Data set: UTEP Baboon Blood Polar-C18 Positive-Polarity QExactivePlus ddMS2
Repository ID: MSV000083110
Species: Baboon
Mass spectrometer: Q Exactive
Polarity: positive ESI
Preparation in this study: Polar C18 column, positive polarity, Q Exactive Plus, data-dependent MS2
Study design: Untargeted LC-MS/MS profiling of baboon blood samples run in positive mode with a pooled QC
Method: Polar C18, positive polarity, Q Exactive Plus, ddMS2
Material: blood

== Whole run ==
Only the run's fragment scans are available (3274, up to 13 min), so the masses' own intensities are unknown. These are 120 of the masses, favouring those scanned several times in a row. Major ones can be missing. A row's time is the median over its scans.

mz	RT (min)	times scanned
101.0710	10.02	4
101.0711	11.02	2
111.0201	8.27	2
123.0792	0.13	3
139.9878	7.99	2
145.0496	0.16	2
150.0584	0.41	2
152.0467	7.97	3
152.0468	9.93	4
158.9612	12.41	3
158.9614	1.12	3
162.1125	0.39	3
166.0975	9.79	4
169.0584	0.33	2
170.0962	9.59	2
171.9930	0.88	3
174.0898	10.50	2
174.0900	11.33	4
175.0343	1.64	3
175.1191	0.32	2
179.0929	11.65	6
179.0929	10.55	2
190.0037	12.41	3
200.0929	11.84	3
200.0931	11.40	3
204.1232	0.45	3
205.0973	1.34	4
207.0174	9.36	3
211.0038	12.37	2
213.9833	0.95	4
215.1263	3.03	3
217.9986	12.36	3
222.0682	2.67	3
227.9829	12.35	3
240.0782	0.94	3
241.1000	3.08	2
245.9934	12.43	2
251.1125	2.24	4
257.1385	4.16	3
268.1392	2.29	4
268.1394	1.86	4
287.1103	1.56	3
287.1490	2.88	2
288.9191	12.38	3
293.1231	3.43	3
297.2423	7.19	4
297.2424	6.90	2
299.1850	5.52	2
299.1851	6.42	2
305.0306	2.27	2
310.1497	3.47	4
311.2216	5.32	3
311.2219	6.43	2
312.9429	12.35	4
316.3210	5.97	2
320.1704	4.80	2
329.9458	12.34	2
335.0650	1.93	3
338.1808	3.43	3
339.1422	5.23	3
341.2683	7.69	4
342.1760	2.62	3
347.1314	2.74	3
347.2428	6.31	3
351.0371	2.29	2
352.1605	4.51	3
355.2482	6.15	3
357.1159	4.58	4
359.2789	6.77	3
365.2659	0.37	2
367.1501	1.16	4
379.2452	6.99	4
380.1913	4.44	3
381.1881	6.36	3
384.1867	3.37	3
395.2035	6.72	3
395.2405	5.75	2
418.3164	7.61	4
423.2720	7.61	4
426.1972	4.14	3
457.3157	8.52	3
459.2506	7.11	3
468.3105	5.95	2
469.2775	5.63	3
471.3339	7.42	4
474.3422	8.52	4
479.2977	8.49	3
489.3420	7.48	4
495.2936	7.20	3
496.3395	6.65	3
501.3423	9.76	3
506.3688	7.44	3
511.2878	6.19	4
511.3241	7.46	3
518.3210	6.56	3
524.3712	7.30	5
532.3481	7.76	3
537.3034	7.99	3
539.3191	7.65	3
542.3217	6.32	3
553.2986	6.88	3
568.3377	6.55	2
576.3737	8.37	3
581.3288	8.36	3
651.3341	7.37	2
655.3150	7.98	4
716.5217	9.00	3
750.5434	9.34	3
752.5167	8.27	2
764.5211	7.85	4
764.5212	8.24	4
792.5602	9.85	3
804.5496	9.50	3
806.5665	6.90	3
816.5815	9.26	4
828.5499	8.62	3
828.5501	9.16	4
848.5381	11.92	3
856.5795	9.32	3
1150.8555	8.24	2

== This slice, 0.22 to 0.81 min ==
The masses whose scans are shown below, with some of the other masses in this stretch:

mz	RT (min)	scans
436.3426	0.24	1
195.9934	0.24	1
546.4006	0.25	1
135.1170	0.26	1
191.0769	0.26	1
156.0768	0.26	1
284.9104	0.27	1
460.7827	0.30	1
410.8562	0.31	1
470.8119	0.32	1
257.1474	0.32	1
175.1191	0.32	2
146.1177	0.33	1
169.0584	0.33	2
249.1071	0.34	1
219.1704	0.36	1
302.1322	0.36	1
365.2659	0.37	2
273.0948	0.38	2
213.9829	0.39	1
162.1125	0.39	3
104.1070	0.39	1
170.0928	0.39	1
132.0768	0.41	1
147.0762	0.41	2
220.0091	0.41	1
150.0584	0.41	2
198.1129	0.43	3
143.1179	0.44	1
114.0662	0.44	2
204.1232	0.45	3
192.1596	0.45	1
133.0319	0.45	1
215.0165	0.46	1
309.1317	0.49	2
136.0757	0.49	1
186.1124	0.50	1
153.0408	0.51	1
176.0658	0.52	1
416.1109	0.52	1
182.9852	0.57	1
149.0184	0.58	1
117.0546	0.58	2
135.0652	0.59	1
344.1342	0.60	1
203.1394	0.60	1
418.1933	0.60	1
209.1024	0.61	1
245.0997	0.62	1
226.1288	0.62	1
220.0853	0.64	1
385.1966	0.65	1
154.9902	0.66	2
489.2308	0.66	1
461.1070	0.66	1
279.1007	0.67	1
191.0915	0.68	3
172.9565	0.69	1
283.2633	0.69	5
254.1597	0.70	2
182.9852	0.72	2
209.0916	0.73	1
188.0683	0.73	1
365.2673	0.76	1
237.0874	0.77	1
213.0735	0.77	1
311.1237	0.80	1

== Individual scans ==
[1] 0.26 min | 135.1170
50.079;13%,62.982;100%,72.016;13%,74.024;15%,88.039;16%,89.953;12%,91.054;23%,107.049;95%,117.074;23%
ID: Best ion formula, uncertain: C10H15+. May be an in-source fragment.

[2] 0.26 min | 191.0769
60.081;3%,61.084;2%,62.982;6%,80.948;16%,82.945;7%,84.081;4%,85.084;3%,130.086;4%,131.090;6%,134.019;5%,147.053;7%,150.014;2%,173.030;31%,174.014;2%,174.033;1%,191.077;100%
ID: By mass alone: 130.086 C6H12NO2+. No formula scored well. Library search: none.

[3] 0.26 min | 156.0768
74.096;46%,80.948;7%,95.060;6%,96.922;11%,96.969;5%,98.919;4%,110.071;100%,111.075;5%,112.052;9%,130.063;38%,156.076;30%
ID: [M+H]+ of C6H9N3O2, probably histidine, NC(Cc1c[nH]cn1)C(=O)O. (p = 0.84). Likely class: Carboxylic acids and derivatives. This scan alone may not settle the call.
Annotated peaks:
156.076: precursor
110.071: C5H8N3+ histidine immonium
95.060: C5H7N2+ (CH3NO2 lost)
Chance of each structure for C6H9N3O2 [M+H]+:
histidine, NC(Cc1c[nH]cn1)C(=O)O, p=0.84
something else, p=0.16

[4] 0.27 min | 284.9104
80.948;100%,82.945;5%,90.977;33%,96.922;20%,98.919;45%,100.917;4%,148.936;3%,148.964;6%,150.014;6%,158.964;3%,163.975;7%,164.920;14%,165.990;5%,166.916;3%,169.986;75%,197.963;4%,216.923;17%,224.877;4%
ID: Likely inorganic or metal-containing ion. (p = 0.80)

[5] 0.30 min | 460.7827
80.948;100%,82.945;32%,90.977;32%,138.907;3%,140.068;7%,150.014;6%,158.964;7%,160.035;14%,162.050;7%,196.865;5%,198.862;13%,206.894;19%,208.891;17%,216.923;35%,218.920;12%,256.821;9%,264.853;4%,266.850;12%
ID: Likely inorganic or metal-containing ion. (p = 0.80)

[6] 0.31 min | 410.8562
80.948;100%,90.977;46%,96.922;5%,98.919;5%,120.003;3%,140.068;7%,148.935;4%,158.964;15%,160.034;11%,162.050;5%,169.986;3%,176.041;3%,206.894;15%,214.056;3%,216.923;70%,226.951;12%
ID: Likely inorganic or metal-containing ion. (p = 0.80)

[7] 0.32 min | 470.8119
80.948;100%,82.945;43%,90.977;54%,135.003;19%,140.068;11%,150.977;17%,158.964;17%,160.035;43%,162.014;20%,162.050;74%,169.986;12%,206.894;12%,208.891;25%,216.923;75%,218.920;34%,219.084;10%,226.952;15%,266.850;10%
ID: Likely inorganic or metal-containing ion. (p = 0.80)

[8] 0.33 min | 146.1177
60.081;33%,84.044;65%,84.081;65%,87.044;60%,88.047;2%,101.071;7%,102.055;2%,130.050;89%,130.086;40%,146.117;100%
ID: Composition C7H16NO2+; not identified further. (p = 1.00).
Annotated peaks:
146.117: precursor
130.086: C6H12NO2+ (CH4 lost)
87.044: C4H7O2+ (C3H9N lost)
84.081: C5H10N+ (C2H6O2 lost)
84.044: C4H6NO+
60.081: C3H10N+ (C4H6O2 lost)

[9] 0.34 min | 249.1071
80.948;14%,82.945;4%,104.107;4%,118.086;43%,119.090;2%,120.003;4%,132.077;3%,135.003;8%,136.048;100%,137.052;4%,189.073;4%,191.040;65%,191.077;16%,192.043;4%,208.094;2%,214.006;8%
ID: Best ion formula, uncertain: C8H14N6NaO2+. (p = 0.53).
Annotated peaks:
136.048: C4H7N3NaO+
118.086: C5H12NO2+

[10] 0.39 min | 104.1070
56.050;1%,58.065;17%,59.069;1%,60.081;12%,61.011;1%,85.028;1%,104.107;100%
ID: C5H14NO, seen as [M]+; assigned to Choline, C[N+](C)(C)CCO. (p = 0.92). Likely class: Organonitrogen compounds.
Annotated peaks:
104.107: precursor
60.081: C3H10N+ protonated trimethylamine
58.065: C3H8N+ dimethyliminium
56.050: C3H6N+
Chance of each structure for C5H14NO [M]+:
Choline, C[N+](C)(C)CCO, p=0.92
something else, p=0.08

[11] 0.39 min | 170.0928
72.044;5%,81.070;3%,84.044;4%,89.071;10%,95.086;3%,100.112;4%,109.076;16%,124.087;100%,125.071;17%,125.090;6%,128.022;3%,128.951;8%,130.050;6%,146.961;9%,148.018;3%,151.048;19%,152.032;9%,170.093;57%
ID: C7H11N3O2, [M+H]+: 1-Methyl-L-histidine or an isomer (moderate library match). Cn1cnc(CC(N)C(=O)O)c1 The isomer 3-methylhistidine (Cn1cncc1CC(N)C(=O)O) fits about as well. Compound class: Organic acids and derivatives > Carboxylic acids and derivatives.
Annotated peaks:
170.093: precursor
125.071: C6H9N2O+ (CH3NO lost)
124.087: C6H10N3+ (CH2O2 lost)
109.076: C6H9N2+ (CH3NO2 lost)
89.071: C3H9N2O+ (C4H3NO lost)
72.044: C3H6NO+ (C4H6N2O lost)

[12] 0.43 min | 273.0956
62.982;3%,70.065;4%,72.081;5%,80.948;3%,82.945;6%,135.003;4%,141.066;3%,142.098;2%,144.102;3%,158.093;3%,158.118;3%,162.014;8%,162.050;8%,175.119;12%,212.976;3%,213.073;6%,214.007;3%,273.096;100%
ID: Losses from the precursor: H3PO4 to 175.119. By mass alone: 158.093 C6H12N3O2+, 142.098 C6H12N3O+, 141.066 C6H9N2O2+, 72.081 C4H10N+, 70.065 C4H8N+. No formula scored well. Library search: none.

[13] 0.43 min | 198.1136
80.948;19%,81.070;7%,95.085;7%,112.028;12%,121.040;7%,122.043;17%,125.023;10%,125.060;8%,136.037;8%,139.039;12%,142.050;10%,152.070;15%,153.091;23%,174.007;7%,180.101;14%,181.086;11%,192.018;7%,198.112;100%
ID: Losses from the precursor: CH3NO to 153.091, C4H8 to 142.050, C3H9N to 139.039. By mass alone: 152.070 C8H10NO2+, 142.050 C6H8NO3+, 139.039 C7H7O3+, 125.060 C7H9O2+, 125.023 C6H5O3+, 95.085 C7H11+, 81.070 C6H9+. No formula scored well. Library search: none.

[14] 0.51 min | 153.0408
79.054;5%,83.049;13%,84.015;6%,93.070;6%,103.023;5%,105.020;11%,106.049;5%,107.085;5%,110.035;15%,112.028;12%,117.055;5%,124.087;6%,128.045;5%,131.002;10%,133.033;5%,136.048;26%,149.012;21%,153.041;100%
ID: Best ion formula, uncertain: C5H5N4O2+.

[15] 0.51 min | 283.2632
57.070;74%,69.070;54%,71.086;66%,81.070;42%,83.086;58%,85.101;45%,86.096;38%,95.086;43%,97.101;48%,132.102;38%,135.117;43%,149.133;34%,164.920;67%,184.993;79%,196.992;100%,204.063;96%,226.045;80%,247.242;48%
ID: Losses from the precursor: 2 H2O to 247.242. By mass alone: 97.101 C7H13+, 95.086 C7H11+, 85.101 C6H13+, 83.086 C6H11+, 81.070 C6H9+, 71.086 C5H11+, 69.070 C5H9+, 57.070 C4H9+. No formula scored well. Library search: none.

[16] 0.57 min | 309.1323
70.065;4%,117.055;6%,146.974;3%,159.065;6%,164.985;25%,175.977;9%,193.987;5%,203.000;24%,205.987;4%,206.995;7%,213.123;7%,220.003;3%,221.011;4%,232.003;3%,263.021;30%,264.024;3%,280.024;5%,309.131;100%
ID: By mass alone: 159.065 C7H11O4+, 117.055 C5H9O3+, 70.065 C4H8N+. No formula scored well. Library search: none.

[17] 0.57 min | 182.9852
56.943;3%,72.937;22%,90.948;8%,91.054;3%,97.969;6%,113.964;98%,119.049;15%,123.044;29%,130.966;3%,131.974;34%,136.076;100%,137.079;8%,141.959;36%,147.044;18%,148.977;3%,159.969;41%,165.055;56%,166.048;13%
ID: Probably not a sample metabolite as such: iron adduct ion, FeC5H7N2O2+. (p = 0.77)

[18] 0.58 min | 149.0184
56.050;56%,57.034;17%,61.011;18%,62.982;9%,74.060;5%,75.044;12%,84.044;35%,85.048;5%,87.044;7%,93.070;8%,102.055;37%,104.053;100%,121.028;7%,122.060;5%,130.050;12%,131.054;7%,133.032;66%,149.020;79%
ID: No formula scored well. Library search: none.

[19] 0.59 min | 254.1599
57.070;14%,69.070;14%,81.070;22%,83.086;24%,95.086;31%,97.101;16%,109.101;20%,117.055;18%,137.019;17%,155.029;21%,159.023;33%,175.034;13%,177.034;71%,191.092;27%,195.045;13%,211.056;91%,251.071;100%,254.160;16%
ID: Best ion formula, uncertain: C10H24NO6+. The call may need more than this one scan. Some main peaks are unassigned, so the spectrum may be mixed.

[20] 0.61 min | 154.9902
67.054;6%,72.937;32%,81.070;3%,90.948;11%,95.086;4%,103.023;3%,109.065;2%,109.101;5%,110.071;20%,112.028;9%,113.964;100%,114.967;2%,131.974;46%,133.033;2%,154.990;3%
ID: Likely inorganic or metal-containing ion. (p = 0.80)

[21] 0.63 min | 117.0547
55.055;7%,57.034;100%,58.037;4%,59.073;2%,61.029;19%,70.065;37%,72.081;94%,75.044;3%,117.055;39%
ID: Losses from the precursor: C2H4O2 to 57.034. By mass alone: 61.029 C2H5O2+, 57.034 C3H5O+, 55.055 C4H7+. No formula scored well. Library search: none.

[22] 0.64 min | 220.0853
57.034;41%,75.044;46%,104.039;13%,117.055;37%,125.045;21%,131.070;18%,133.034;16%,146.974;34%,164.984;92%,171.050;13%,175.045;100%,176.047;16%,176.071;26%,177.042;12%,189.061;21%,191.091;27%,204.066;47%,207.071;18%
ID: By mass alone: 75.044 C3H7O2+, 57.034 C3H5O+. No formula scored well. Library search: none.

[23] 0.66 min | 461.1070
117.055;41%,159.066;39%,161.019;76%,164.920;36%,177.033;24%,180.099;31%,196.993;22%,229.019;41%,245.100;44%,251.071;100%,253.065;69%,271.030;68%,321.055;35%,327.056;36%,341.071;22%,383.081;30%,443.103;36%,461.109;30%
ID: By mass alone: 117.055 C5H9O3+. No formula scored well. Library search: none.

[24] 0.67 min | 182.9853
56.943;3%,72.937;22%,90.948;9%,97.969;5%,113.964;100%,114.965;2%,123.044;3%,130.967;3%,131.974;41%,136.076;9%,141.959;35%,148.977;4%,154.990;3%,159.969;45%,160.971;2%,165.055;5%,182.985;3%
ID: Likely inorganic or metal-containing ion. (p = 0.80)

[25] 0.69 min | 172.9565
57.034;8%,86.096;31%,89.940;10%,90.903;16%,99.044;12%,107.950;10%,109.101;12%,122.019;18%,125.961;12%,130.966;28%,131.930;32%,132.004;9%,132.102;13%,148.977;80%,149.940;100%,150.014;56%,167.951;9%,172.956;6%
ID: Likely inorganic or metal-containing ion. (p = 0.80)

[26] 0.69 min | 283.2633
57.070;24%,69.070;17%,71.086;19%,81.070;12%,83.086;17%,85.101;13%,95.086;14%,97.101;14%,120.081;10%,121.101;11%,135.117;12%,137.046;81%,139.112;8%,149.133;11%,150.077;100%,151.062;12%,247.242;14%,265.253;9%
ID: Composition C18H35O2+; not identified further.

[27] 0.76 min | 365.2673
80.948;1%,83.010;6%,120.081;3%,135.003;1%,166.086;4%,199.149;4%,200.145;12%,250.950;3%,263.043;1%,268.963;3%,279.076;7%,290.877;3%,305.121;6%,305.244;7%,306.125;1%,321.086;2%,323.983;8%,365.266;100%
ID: By mass alone: 120.081 C8H10N+. No formula scored well. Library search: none.

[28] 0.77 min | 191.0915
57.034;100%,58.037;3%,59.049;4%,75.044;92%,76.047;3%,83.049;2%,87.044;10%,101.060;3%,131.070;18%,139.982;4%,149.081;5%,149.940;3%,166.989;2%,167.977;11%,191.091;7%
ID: Likely formula C8H14O5 ([M+H]+, ion C8H15O5+). (p = 0.78).
Annotated peaks:
191.091: precursor
149.081: C6H13O4+ (C2H2O lost)
131.070: C6H11O3+ (C2H4O2 lost)
87.044: C4H7O2+
75.044: C3H7O2+
57.034: C3H5O+

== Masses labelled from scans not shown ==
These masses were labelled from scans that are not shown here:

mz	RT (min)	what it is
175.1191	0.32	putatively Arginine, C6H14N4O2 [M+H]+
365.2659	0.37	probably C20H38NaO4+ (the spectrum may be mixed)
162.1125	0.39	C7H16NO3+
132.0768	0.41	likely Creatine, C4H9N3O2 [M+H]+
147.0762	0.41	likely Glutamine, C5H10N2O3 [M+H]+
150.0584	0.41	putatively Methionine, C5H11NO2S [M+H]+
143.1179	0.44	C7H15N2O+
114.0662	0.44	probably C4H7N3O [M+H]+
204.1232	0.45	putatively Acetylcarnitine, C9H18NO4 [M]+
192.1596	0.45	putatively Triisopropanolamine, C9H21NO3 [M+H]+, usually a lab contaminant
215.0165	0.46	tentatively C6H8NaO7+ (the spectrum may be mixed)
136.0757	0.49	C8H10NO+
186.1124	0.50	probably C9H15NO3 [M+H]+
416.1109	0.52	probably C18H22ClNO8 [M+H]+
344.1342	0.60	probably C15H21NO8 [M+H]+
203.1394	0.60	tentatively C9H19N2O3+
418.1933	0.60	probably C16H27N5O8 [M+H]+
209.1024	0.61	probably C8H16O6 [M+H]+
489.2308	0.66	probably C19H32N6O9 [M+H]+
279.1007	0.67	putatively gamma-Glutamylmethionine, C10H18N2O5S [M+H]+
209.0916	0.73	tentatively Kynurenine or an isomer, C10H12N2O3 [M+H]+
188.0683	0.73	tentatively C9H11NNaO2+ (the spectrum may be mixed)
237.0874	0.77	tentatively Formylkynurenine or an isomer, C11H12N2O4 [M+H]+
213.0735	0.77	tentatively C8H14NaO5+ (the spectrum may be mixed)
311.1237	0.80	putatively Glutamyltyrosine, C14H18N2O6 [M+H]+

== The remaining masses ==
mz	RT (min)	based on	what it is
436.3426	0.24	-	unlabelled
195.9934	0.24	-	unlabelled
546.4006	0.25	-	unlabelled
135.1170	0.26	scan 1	tentatively C10H15+
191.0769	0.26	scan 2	unlabelled
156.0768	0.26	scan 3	likely histidine, C6H9N3O2 [M+H]+
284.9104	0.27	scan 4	probably an inorganic or metal-containing ion
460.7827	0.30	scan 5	probably an inorganic or metal-containing ion
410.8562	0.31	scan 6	probably an inorganic or metal-containing ion
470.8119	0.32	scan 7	probably an inorganic or metal-containing ion
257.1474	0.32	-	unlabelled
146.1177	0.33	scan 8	C7H16NO2+
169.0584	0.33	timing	probably [M+Na]+ of the molecule that gives 147.0762 (likely Glutamine)
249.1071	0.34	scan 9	tentatively C8H14N6NaO2+
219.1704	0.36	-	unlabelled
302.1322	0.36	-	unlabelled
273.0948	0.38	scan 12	unlabelled
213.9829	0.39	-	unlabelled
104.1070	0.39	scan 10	Choline, C5H14NO [M]+
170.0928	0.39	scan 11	tentatively 1-Methyl-L-histidine or an isomer, C7H11N3O2 [M+H]+
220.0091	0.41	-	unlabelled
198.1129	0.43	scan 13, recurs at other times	unlabelled (perhaps background, or a peak's tail)
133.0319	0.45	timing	probably [M+H-NH3]+ of the molecule that gives 150.0584 (putatively Methionine)
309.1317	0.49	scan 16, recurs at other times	unlabelled (perhaps background, or a peak's tail)
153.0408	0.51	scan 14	tentatively C5H5N4O2+
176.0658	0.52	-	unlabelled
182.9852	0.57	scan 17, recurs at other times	probably an iron adduct ion (perhaps background, or a peak's tail)
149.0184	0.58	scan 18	unlabelled
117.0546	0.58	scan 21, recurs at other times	unlabelled (perhaps background, or a peak's tail)
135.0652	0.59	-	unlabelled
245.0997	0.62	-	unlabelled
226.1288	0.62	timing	probably [M+NH4]+ of the molecule that gives 209.1024 (C8H16O6)
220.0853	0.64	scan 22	unlabelled
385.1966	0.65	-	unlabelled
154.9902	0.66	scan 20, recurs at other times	probably an inorganic or metal-containing ion (perhaps background, or a peak's tail)
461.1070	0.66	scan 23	unlabelled
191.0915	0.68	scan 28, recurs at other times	probably C8H14O5 [M+H]+ (perhaps background, or a peak's tail)
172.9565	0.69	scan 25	probably an inorganic or metal-containing ion
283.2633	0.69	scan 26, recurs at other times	probably C18H35O2+ (perhaps background, or a peak's tail)
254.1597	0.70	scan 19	tentatively C10H24NO6+ (the spectrum may be mixed)
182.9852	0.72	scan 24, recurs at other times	probably an inorganic or metal-containing ion (perhaps background, or a peak's tail)
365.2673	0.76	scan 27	unlabelled

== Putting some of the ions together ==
- At 0.41 min, 2 masses probably come from one molecule, likely Glutamine (C5H10N2O3): 147.0762 [M+H]+ and 169.0584 [M+Na]+.
- At 0.41 min, 2 masses probably come from one molecule, putatively Methionine (C5H11NO2S): 150.0584 [M+H]+ and 133.0319 [M+H-NH3]+.
- At 0.61 min, 2 masses probably come from one molecule, C8H16O6: 209.1024 [M+H]+ and 226.1288 [M+NH4]+.